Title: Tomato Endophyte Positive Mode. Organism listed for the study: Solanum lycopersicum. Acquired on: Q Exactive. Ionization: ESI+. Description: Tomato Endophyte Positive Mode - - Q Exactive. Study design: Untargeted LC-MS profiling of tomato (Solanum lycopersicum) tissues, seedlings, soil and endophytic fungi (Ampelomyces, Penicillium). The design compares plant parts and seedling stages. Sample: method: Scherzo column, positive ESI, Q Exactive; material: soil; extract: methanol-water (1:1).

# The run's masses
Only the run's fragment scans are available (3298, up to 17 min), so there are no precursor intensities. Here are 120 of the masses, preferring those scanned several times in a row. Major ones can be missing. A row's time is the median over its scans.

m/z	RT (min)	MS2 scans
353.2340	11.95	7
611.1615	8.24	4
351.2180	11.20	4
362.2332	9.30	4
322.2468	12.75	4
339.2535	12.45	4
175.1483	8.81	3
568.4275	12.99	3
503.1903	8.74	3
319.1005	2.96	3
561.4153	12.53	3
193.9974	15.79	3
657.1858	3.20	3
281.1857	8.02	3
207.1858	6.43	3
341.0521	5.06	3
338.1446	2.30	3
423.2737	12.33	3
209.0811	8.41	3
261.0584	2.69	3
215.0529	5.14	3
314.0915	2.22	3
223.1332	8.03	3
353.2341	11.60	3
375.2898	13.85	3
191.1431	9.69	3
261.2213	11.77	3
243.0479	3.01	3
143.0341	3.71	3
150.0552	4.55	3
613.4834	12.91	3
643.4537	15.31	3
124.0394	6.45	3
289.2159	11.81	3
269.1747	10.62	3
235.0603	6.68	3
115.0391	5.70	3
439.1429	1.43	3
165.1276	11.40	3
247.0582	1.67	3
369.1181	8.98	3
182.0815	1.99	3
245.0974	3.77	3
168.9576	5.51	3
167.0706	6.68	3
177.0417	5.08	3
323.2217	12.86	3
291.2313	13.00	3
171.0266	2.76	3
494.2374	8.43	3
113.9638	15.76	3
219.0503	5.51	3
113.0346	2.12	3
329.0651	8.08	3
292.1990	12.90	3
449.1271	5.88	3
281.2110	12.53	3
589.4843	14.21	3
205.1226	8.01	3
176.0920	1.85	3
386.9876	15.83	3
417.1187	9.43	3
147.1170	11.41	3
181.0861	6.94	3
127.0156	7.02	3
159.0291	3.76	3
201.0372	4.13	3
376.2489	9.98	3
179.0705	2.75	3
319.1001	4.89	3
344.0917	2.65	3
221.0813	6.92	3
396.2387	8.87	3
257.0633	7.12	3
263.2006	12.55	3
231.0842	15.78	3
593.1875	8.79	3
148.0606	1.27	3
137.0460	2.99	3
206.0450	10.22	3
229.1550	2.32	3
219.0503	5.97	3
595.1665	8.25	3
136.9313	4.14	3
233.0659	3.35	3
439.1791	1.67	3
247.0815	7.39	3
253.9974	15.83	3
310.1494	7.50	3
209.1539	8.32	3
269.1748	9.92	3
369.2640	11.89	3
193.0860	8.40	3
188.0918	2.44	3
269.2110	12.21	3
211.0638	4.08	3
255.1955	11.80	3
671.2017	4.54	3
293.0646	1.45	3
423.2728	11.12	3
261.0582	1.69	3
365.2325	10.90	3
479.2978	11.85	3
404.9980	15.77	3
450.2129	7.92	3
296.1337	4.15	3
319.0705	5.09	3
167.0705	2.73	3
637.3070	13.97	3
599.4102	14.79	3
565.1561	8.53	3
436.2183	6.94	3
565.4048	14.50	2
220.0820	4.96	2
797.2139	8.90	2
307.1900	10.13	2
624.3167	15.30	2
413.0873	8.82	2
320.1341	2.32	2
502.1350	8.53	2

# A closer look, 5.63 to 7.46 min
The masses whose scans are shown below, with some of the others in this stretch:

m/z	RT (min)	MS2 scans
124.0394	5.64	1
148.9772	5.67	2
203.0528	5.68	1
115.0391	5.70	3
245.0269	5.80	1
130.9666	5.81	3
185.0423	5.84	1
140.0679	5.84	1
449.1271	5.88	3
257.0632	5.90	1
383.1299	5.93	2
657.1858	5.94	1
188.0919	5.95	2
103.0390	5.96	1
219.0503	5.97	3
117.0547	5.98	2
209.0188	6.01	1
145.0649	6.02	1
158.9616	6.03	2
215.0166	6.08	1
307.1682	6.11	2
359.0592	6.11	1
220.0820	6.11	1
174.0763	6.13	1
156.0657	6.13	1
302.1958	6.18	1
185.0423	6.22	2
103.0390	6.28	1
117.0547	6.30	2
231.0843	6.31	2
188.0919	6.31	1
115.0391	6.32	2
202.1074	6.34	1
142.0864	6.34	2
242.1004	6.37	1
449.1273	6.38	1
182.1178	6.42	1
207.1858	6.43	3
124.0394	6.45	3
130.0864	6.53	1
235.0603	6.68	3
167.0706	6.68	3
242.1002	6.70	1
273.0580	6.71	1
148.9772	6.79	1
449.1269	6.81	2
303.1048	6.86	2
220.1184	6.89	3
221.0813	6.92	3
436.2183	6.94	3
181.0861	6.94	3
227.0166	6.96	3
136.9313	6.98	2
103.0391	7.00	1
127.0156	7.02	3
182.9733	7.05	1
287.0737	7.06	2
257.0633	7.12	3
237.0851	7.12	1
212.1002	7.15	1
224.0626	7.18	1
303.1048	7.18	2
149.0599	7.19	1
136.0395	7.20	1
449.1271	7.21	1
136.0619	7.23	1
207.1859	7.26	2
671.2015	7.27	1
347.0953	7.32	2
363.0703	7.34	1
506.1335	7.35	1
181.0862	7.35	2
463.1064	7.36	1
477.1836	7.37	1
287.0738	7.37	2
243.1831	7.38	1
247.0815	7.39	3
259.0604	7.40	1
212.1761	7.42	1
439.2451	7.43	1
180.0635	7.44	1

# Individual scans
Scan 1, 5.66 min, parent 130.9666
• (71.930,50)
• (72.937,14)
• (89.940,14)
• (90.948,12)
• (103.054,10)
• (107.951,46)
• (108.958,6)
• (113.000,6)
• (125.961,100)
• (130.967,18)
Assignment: Likely inorganic or metal-containing ion.

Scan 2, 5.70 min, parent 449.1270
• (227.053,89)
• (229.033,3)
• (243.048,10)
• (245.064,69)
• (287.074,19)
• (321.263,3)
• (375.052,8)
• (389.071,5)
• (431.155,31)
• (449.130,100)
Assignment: Likely formula C16H26O13 ([M+Na]+, ion C16H26NaO13+).
Possible structures for C16H26O13 [M+Na]+ (probability): 15% CC(=O)OCC1OC(OC2(CO)OC(CO)C(O)C2OC(C)=O)C(O)C(O)C1O; 10% CC(=O)OCC1OC(OC2(CO)OC(CO)C(OC(C)=O)C2O)C(O)C(O)C1O; 4% 6',6''-diacetyl-beta-sophorose, CC(=O)OCC1OC(OC2C(O)OC(COC(C)=O)C(O)C2O)C(O)C(O)C1O; 4% CC(=O)OCC1OC(CO)(OC2OC(CO)C(O)C(OC(C)=O)C2O)C(O)C1O; 67% other
Peak assignments: 227.053 C8H12NaO6+; 243.048 C8H12NaO7+; 245.064 C8H14NaO7+; 287.074 C10H16NaO8+; 375.052 C12H16NaO12+; 389.071 C13H18NaO12+; 449.130 precursor

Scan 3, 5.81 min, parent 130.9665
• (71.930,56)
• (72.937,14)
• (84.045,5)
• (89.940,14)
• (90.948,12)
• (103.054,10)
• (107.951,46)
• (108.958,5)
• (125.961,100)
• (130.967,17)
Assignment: Likely inorganic or metal-containing ion.

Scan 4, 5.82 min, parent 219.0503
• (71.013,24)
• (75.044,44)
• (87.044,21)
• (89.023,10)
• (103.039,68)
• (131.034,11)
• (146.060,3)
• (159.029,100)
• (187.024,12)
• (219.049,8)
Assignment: Likely formula C8H10O7 ([M+H]+, ion C8H11O7+).
Peak assignments: 71.013 C3H3O2+; 75.044 C3H7O2+; 87.044 C4H7O2+; 89.023 C3H5O3+; 103.039 C4H7O3+; 131.034 C5H7O4+; 159.029 C6H7O5+; 187.024 C7H7O6+; 219.049 precursor

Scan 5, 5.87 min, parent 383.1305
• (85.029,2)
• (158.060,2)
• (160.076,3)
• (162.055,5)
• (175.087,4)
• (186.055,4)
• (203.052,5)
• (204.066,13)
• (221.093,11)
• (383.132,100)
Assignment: By mass alone: 85.029 C4H5O2+. Candidate ion formulas, none certain: C14H27N2O6S2+, score 0.08. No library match.

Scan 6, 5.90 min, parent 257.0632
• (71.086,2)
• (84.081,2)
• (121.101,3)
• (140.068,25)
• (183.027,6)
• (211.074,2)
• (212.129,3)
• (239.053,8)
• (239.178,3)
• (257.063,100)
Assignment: Neutral losses: H2O to 239.053. By mass alone: 71.086 C5H11+. No confident formula. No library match.

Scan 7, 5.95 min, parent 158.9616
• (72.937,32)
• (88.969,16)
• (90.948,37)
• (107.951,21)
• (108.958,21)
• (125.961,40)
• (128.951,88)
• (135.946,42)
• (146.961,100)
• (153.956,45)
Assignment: Likely salt cluster ion.

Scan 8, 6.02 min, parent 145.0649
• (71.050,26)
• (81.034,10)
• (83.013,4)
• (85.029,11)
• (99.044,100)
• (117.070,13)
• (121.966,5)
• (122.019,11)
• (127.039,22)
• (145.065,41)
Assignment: Tentative composition C10H9O+. The call may need more than this one scan. Some main peaks are unassigned, so the spectrum may be mixed.

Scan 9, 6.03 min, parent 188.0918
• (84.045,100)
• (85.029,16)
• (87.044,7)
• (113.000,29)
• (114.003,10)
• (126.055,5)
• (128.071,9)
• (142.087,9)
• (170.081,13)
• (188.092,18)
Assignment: Likely formula C8H13NO4 ([M+H]+, ion C8H14NO4+). A better scan would help confirm this.
Peak assignments: 84.045 C4H6NO+; 85.029 C4H5O2+; 87.044 C4H7O2+; 126.055 C6H8NO2+; 128.071 C6H10NO2+; 142.087 C7H12NO2+; 170.081 C8H12NO3+; 188.092 precursor

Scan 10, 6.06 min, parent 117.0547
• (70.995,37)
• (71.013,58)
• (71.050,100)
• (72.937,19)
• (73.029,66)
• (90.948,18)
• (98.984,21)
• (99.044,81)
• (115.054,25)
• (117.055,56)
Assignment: Likely formula C5H8O3 ([M+H]+, ion C5H9O3+).
Peak assignments: 71.013 C3H3O2+; 71.050 C4H7O+; 73.029 C3H5O2+; 99.044 C5H7O2+; 117.055 precursor

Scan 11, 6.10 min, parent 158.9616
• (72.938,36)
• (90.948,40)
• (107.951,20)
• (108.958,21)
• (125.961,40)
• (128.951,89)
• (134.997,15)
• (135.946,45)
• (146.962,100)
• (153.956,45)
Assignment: Likely salt cluster ion.

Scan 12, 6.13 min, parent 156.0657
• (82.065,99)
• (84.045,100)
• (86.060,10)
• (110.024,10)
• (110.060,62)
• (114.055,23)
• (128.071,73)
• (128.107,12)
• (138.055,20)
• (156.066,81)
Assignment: The ion is C7H10NO3+.
Peak assignments: 82.065 C5H8N+; 84.045 C4H6NO+; 86.060 C4H8NO+; 110.024 C5H4NO2+; 110.060 C6H8NO+; 114.055 C5H8NO2+; 128.071 C6H10NO2+; 138.055 C7H8NO2+; 156.066 precursor

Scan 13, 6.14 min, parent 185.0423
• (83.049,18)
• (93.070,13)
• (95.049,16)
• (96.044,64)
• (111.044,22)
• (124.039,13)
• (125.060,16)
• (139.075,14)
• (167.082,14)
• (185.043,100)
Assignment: Tentative composition C6H10NaO5+. A better scan would help confirm this.

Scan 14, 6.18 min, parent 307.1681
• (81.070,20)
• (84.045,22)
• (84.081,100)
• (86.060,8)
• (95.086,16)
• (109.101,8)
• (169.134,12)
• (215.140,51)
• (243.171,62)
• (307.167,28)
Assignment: Candidate ion formulas, none certain: C13H27N2O4S+, score 0.74. The first would be C13H26N2O4S as [M+H]+. Assuming C13H27N2O4S+: fragment formulas: 243.171 C12H23N2O3+, 215.140 C10H19N2O3+, 169.134 C9H17N2O+, 109.101 C8H13+, 95.086 C7H11+, 86.060 C4H8NO+, 84.081 C5H10N+, 84.045 C4H6NO+, 81.070 C6H9+. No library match.

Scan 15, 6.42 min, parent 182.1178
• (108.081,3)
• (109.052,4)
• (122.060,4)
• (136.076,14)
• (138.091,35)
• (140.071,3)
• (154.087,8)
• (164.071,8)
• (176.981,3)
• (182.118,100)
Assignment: Likely formula C10H15NO2 ([M+H]+, ion C10H16NO2+).
Peak assignments: 108.081 C7H10N+; 109.052 C6H7NO+•; 122.060 C7H8NO+; 136.076 C8H10NO+; 138.091 C8H12NO+; 140.071 C7H10NO2+; 154.087 C8H12NO2+; 182.118 precursor

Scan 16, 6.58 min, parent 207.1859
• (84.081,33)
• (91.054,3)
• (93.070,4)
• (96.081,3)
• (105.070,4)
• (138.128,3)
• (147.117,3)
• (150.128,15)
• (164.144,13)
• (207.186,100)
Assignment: Likely formula C13H22N2 ([M+H]+, ion C13H23N2+).
Peak assignments: 84.081 C5H10N+; 91.054 C7H7+; 93.070 C7H9+; 96.081 C6H10N+; 105.070 C8H9+; 138.128 C9H16N+; 147.117 C11H15+; 150.128 C10H16N+; 164.144 C11H18N+; 207.186 precursor

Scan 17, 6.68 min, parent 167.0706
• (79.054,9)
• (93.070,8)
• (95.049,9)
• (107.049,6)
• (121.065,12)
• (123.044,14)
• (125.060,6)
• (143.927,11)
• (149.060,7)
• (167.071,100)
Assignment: The ion is C9H11O3+.
Peak assignments: 79.054 C6H7+; 93.070 C7H9+; 95.049 C6H7O+; 107.049 C7H7O+; 121.065 C8H9O+; 123.044 C7H7O2+; 125.060 C7H9O2+; 149.060 C9H9O2+; 167.071 precursor

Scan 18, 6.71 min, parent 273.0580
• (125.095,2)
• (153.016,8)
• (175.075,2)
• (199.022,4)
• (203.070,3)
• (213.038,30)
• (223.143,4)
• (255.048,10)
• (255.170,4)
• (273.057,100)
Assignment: Likely formula C9H14O8 ([M+Na]+, ion C9H14NaO8+).
Possible structures for C9H14O8 [M+Na]+ (probability): 11% O=C1OC(C(O)CO)C(OCC(O)CO)=C1O; 89% other
Peak assignments: 153.016 C5H6NaO4+; 199.022 C6H8NaO6+; 213.038 C7H10NaO6+; 255.048 C9H12NaO7+; 273.057 precursor

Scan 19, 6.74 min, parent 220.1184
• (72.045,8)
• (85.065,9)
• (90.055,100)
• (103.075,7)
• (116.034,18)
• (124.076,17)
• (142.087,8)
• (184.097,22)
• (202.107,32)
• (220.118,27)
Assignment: [M+H]+ of pantothenic acid (C9H17NO5); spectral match. CC(C)(CO)C(O)C(=O)NCCC(=O)O. Belongs to Organooxygen compounds.
Peak assignments: 72.045 C3H6NO+; 85.065 C5H9O+; 90.055 C3H8NO2+; 103.075 C5H11O2+ (*C(O)C(C)(C)CO); 116.034 C4H6NO3+ (*C(=O)NCCC(=O)O); 124.076 C7H10NO+; 142.087 C7H12NO2+; 184.097 C9H14NO3+; 202.107 C9H16NO4+; 220.118 precursor

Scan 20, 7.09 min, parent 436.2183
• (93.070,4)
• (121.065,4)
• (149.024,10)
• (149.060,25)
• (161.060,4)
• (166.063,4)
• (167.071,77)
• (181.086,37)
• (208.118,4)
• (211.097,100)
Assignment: Candidate ion formulas, none certain: C19H34NO10+, score 0.90. The first would be C19H30O10 as [M+NH4]+. Assuming C19H34NO10+: assigned ions: 211.097 C11H15O4+, 181.086 C10H13O3+, 167.071 C9H11O3+, 161.060 C10H9O2+, 149.060 C9H9O2+, 149.024 C8H5O3+, 93.070 C7H9+. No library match.

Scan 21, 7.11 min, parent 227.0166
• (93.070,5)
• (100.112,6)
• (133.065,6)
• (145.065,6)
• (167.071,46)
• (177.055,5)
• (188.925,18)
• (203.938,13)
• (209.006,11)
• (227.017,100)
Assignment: Likely calcium adduct ion: CaC7H11N2O2S+.

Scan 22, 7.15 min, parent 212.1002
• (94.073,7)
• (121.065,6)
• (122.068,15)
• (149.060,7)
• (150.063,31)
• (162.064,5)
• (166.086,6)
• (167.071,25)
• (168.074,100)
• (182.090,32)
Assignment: The ion is C11H15O4+. What was isolated is the M+1 isotope of that ion.

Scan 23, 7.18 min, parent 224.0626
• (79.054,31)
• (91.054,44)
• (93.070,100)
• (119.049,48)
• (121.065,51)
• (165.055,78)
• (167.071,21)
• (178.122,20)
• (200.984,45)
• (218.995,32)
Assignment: No confident formula. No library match.

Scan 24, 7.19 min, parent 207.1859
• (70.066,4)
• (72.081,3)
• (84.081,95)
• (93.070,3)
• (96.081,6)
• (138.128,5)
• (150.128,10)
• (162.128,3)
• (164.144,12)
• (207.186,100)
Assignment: Likely formula C13H22N2 ([M+H]+, ion C13H23N2+).
Peak assignments: 70.066 C4H8N+; 84.081 C5H10N+; 96.081 C6H10N+; 138.128 C9H16N+; 150.128 C10H16N+; 164.144 C11H18N+; 207.186 precursor

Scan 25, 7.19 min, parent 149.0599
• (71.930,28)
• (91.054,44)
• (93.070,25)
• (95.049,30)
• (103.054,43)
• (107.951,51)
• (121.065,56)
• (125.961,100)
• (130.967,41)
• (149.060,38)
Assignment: Tentative composition C9H9O2+.

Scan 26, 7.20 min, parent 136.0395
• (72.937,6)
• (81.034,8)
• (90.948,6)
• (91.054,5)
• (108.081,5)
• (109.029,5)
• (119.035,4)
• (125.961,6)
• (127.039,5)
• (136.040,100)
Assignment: Likely formula C7H5NO2 ([M+H]+, ion C7H6NO2+).

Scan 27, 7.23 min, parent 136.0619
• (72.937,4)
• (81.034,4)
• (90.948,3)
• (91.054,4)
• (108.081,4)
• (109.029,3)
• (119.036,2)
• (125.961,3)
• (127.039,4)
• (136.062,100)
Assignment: The ion is C5H6N5+.

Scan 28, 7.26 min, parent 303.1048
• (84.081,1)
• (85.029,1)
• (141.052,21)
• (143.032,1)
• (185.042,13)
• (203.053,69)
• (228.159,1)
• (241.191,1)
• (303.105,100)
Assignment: Likely formula C11H20O8 ([M+Na]+, ion C11H20NaO8+). Likely class: Fatty Acyls.
Peak assignments: 141.052 C5H10NaO3+; 185.042 C6H10NaO5+; 203.053 C6H12NaO6+; 303.105 precursor

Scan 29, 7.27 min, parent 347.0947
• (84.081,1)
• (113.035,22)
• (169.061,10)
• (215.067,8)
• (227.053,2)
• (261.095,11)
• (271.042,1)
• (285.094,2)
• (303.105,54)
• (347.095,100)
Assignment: Likely formula C12H20O10 ([M+Na]+, ion C12H20NaO10+).
Peak assignments: 227.053 C8H12NaO6+; 261.095 C9H18NaO7+; 285.094 C11H18NaO7+; 303.105 C11H20NaO8+; 347.095 precursor

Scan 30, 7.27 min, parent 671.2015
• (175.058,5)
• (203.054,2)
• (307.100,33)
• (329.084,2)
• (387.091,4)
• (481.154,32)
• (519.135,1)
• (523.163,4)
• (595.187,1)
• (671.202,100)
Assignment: Likely formula C24H40O20 ([M+Na]+, ion C24H40NaO20+). Likely class: Organooxygen compounds.
Peak assignments: 175.058 C5H12NaO5+; 203.054 C6H12NaO6+; 307.100 C10H20NaO9+; 329.084 C12H18NaO9+; 387.091 C14H20NaO11+; 481.154 C17H30NaO14+; 523.163 C19H32NaO15+; 671.202 precursor

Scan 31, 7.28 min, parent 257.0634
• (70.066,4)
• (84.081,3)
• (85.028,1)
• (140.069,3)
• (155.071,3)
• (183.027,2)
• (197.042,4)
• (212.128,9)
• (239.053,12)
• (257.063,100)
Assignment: Neutral losses: H2O to 239.053, C2H4O2 to 197.042. By mass alone: 155.071 C8H11O3+, 85.028 C4H5O2+, 70.066 C4H8N+. Possible markers: 70.066 (proline immonium). No confident formula. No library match.

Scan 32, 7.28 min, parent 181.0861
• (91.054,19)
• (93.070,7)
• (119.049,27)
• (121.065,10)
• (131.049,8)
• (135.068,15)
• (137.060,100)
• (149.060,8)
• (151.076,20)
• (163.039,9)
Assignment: The ion is C10H13O3+. Likely class: Phenols.
Possible structures (probability): 5% COc1cc(CCC=O)ccc1O as [M+H]+; 5% 1-(4-hydroxy-3-methoxyphenyl)propane-1,3-diol, COc1cc(C(O)CCO)ccc1O as [M+H-H2O]+; 90% other
Peak assignments: 91.054 C7H7+; 93.070 C7H9+; 119.049 C8H7O+; 121.065 C8H9O+; 131.049 C9H7O+; 137.060 C8H9O2+; 149.060 C9H9O2+; 151.076 C9H11O2+

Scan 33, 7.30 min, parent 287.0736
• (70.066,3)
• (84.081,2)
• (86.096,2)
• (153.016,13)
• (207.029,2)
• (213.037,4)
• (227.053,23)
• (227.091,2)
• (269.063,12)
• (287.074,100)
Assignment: Neutral losses: H2O to 269.063, C2H4O2 to 227.053. By mass alone: 86.096 C5H12N+, 84.081 C5H10N+, 70.066 C4H8N+. No confident formula. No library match.

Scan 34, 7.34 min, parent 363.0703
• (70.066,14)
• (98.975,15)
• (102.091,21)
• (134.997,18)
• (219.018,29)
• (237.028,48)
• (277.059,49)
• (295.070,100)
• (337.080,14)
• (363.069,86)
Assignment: Elutes with scan 29, and together they fit one molecule, C12H20O10, as [M+Na]+ there and [M+K]+ here. Without that clue: By mass alone: 102.091 C5H12NO+, 70.066 C4H8N+. No confident formula. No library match.

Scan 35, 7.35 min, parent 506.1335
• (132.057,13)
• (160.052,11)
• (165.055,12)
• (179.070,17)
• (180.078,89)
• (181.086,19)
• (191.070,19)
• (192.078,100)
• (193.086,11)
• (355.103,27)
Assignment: Candidate ion formulas, none certain: C20H28NO12S+, score 0.14. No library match.

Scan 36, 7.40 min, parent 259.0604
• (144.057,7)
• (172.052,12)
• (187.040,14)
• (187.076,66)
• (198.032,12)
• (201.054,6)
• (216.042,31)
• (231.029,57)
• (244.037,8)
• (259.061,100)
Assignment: The ion is C14H11O5+.
Peak assignments: 144.057 C10H8O+•; 172.052 C11H8O2+•; 187.040 C11H7O3+; 187.076 C12H11O2+; 201.054 C12H9O3+; 216.042 C12H8O4+•; 231.029 C12H7O5+; 244.037 C13H8O5+•; 259.061 precursor

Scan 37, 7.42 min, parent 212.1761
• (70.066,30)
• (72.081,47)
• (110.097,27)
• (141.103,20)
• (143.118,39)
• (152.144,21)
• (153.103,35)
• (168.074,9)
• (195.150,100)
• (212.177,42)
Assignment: Likely formula C11H21N3O ([M+H]+, ion C11H22N3O+).
Peak assignments: 70.066 C4H8N+; 72.081 C4H10N+; 110.097 C7H12N+; 141.103 C7H13N2O+; 143.118 C7H15N2O+; 152.144 C10H18N+; 153.103 C8H13N2O+; 195.150 C11H19N2O+; 212.177 precursor

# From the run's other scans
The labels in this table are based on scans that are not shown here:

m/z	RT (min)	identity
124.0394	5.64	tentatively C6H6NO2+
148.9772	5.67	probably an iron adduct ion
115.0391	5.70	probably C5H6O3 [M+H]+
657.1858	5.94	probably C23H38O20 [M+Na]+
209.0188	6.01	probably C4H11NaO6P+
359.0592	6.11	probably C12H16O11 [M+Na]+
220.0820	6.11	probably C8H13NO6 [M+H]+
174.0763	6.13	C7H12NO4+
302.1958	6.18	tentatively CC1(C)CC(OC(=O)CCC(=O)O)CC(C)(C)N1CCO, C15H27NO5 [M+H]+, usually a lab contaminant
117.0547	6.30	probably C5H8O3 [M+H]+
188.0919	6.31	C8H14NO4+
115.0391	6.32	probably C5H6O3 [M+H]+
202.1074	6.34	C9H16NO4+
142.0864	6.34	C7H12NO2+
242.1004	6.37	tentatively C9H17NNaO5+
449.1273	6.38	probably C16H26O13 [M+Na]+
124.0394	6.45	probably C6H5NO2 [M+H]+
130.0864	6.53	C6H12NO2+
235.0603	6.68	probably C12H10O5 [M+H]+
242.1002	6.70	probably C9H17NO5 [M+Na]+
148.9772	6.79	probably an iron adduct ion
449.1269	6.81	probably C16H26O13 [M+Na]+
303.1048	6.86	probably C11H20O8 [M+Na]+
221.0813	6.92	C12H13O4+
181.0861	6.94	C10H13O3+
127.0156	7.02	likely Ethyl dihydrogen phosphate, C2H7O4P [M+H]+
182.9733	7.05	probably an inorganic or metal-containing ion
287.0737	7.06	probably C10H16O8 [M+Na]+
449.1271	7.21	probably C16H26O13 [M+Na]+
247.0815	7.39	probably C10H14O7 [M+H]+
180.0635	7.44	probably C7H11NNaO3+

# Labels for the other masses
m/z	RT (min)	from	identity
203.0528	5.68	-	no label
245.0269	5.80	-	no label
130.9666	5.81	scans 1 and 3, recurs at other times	probably an inorganic or metal-containing ion (perhaps background, or a peak's tail)
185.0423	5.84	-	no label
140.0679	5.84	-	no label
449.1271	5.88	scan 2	probably C16H26O13 [M+Na]+
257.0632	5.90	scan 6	no label
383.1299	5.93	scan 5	no label
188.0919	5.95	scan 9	probably C8H13NO4 [M+H]+
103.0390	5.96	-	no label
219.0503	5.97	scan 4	probably C8H10O7 [M+H]+
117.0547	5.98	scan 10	probably C5H8O3 [M+H]+
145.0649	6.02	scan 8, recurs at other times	tentatively C10H9O+ (the spectrum may be mixed) (perhaps background, or a peak's tail)
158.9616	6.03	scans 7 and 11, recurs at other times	probably a salt cluster ion (perhaps background, or a peak's tail)
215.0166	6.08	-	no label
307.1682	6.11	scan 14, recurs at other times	no label (perhaps background, or a peak's tail)
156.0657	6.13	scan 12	C7H10NO3+
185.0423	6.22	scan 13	tentatively C6H10NaO5+
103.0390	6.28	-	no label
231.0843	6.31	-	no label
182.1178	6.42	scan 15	probably C10H15NO2 [M+H]+
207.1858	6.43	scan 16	probably C13H22N2 [M+H]+
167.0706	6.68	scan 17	C9H11O3+
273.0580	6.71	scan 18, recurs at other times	probably C9H14O8 [M+Na]+ (perhaps background, or a peak's tail)
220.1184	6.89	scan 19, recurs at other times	putatively pantothenic acid, C9H17NO5 [M+H]+ (perhaps background, or a peak's tail)
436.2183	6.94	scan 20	no label
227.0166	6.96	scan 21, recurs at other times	probably a calcium adduct ion (perhaps background, or a peak's tail)
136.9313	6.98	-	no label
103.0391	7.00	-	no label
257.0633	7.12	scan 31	no label
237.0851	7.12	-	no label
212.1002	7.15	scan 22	perhaps an isotope peak of C11H15O4+
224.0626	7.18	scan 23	no label
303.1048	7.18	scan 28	probably C11H20O8 [M+Na]+
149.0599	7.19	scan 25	tentatively C9H9O2+
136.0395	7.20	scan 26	probably C7H5NO2 [M+H]+
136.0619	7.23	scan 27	probably C5H6N5+
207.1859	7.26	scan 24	probably C13H22N2 [M+H]+
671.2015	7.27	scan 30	probably C24H40O20 [M+Na]+
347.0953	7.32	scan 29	probably C12H20O10 [M+Na]+
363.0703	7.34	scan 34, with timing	probably [M+K]+ of the molecule that gives 347.0953 (C12H20O10)
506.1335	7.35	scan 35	no label
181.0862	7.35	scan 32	C10H13O3+
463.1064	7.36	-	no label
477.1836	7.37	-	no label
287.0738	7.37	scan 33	no label
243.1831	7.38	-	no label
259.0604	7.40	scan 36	C14H11O5+
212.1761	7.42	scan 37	probably C11H21N3O [M+H]+
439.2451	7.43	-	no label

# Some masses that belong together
- At 7.32 min, 2 masses probably come from one molecule, C12H20O10: 347.0953 [M+Na]+ and 363.0703 [M+K]+.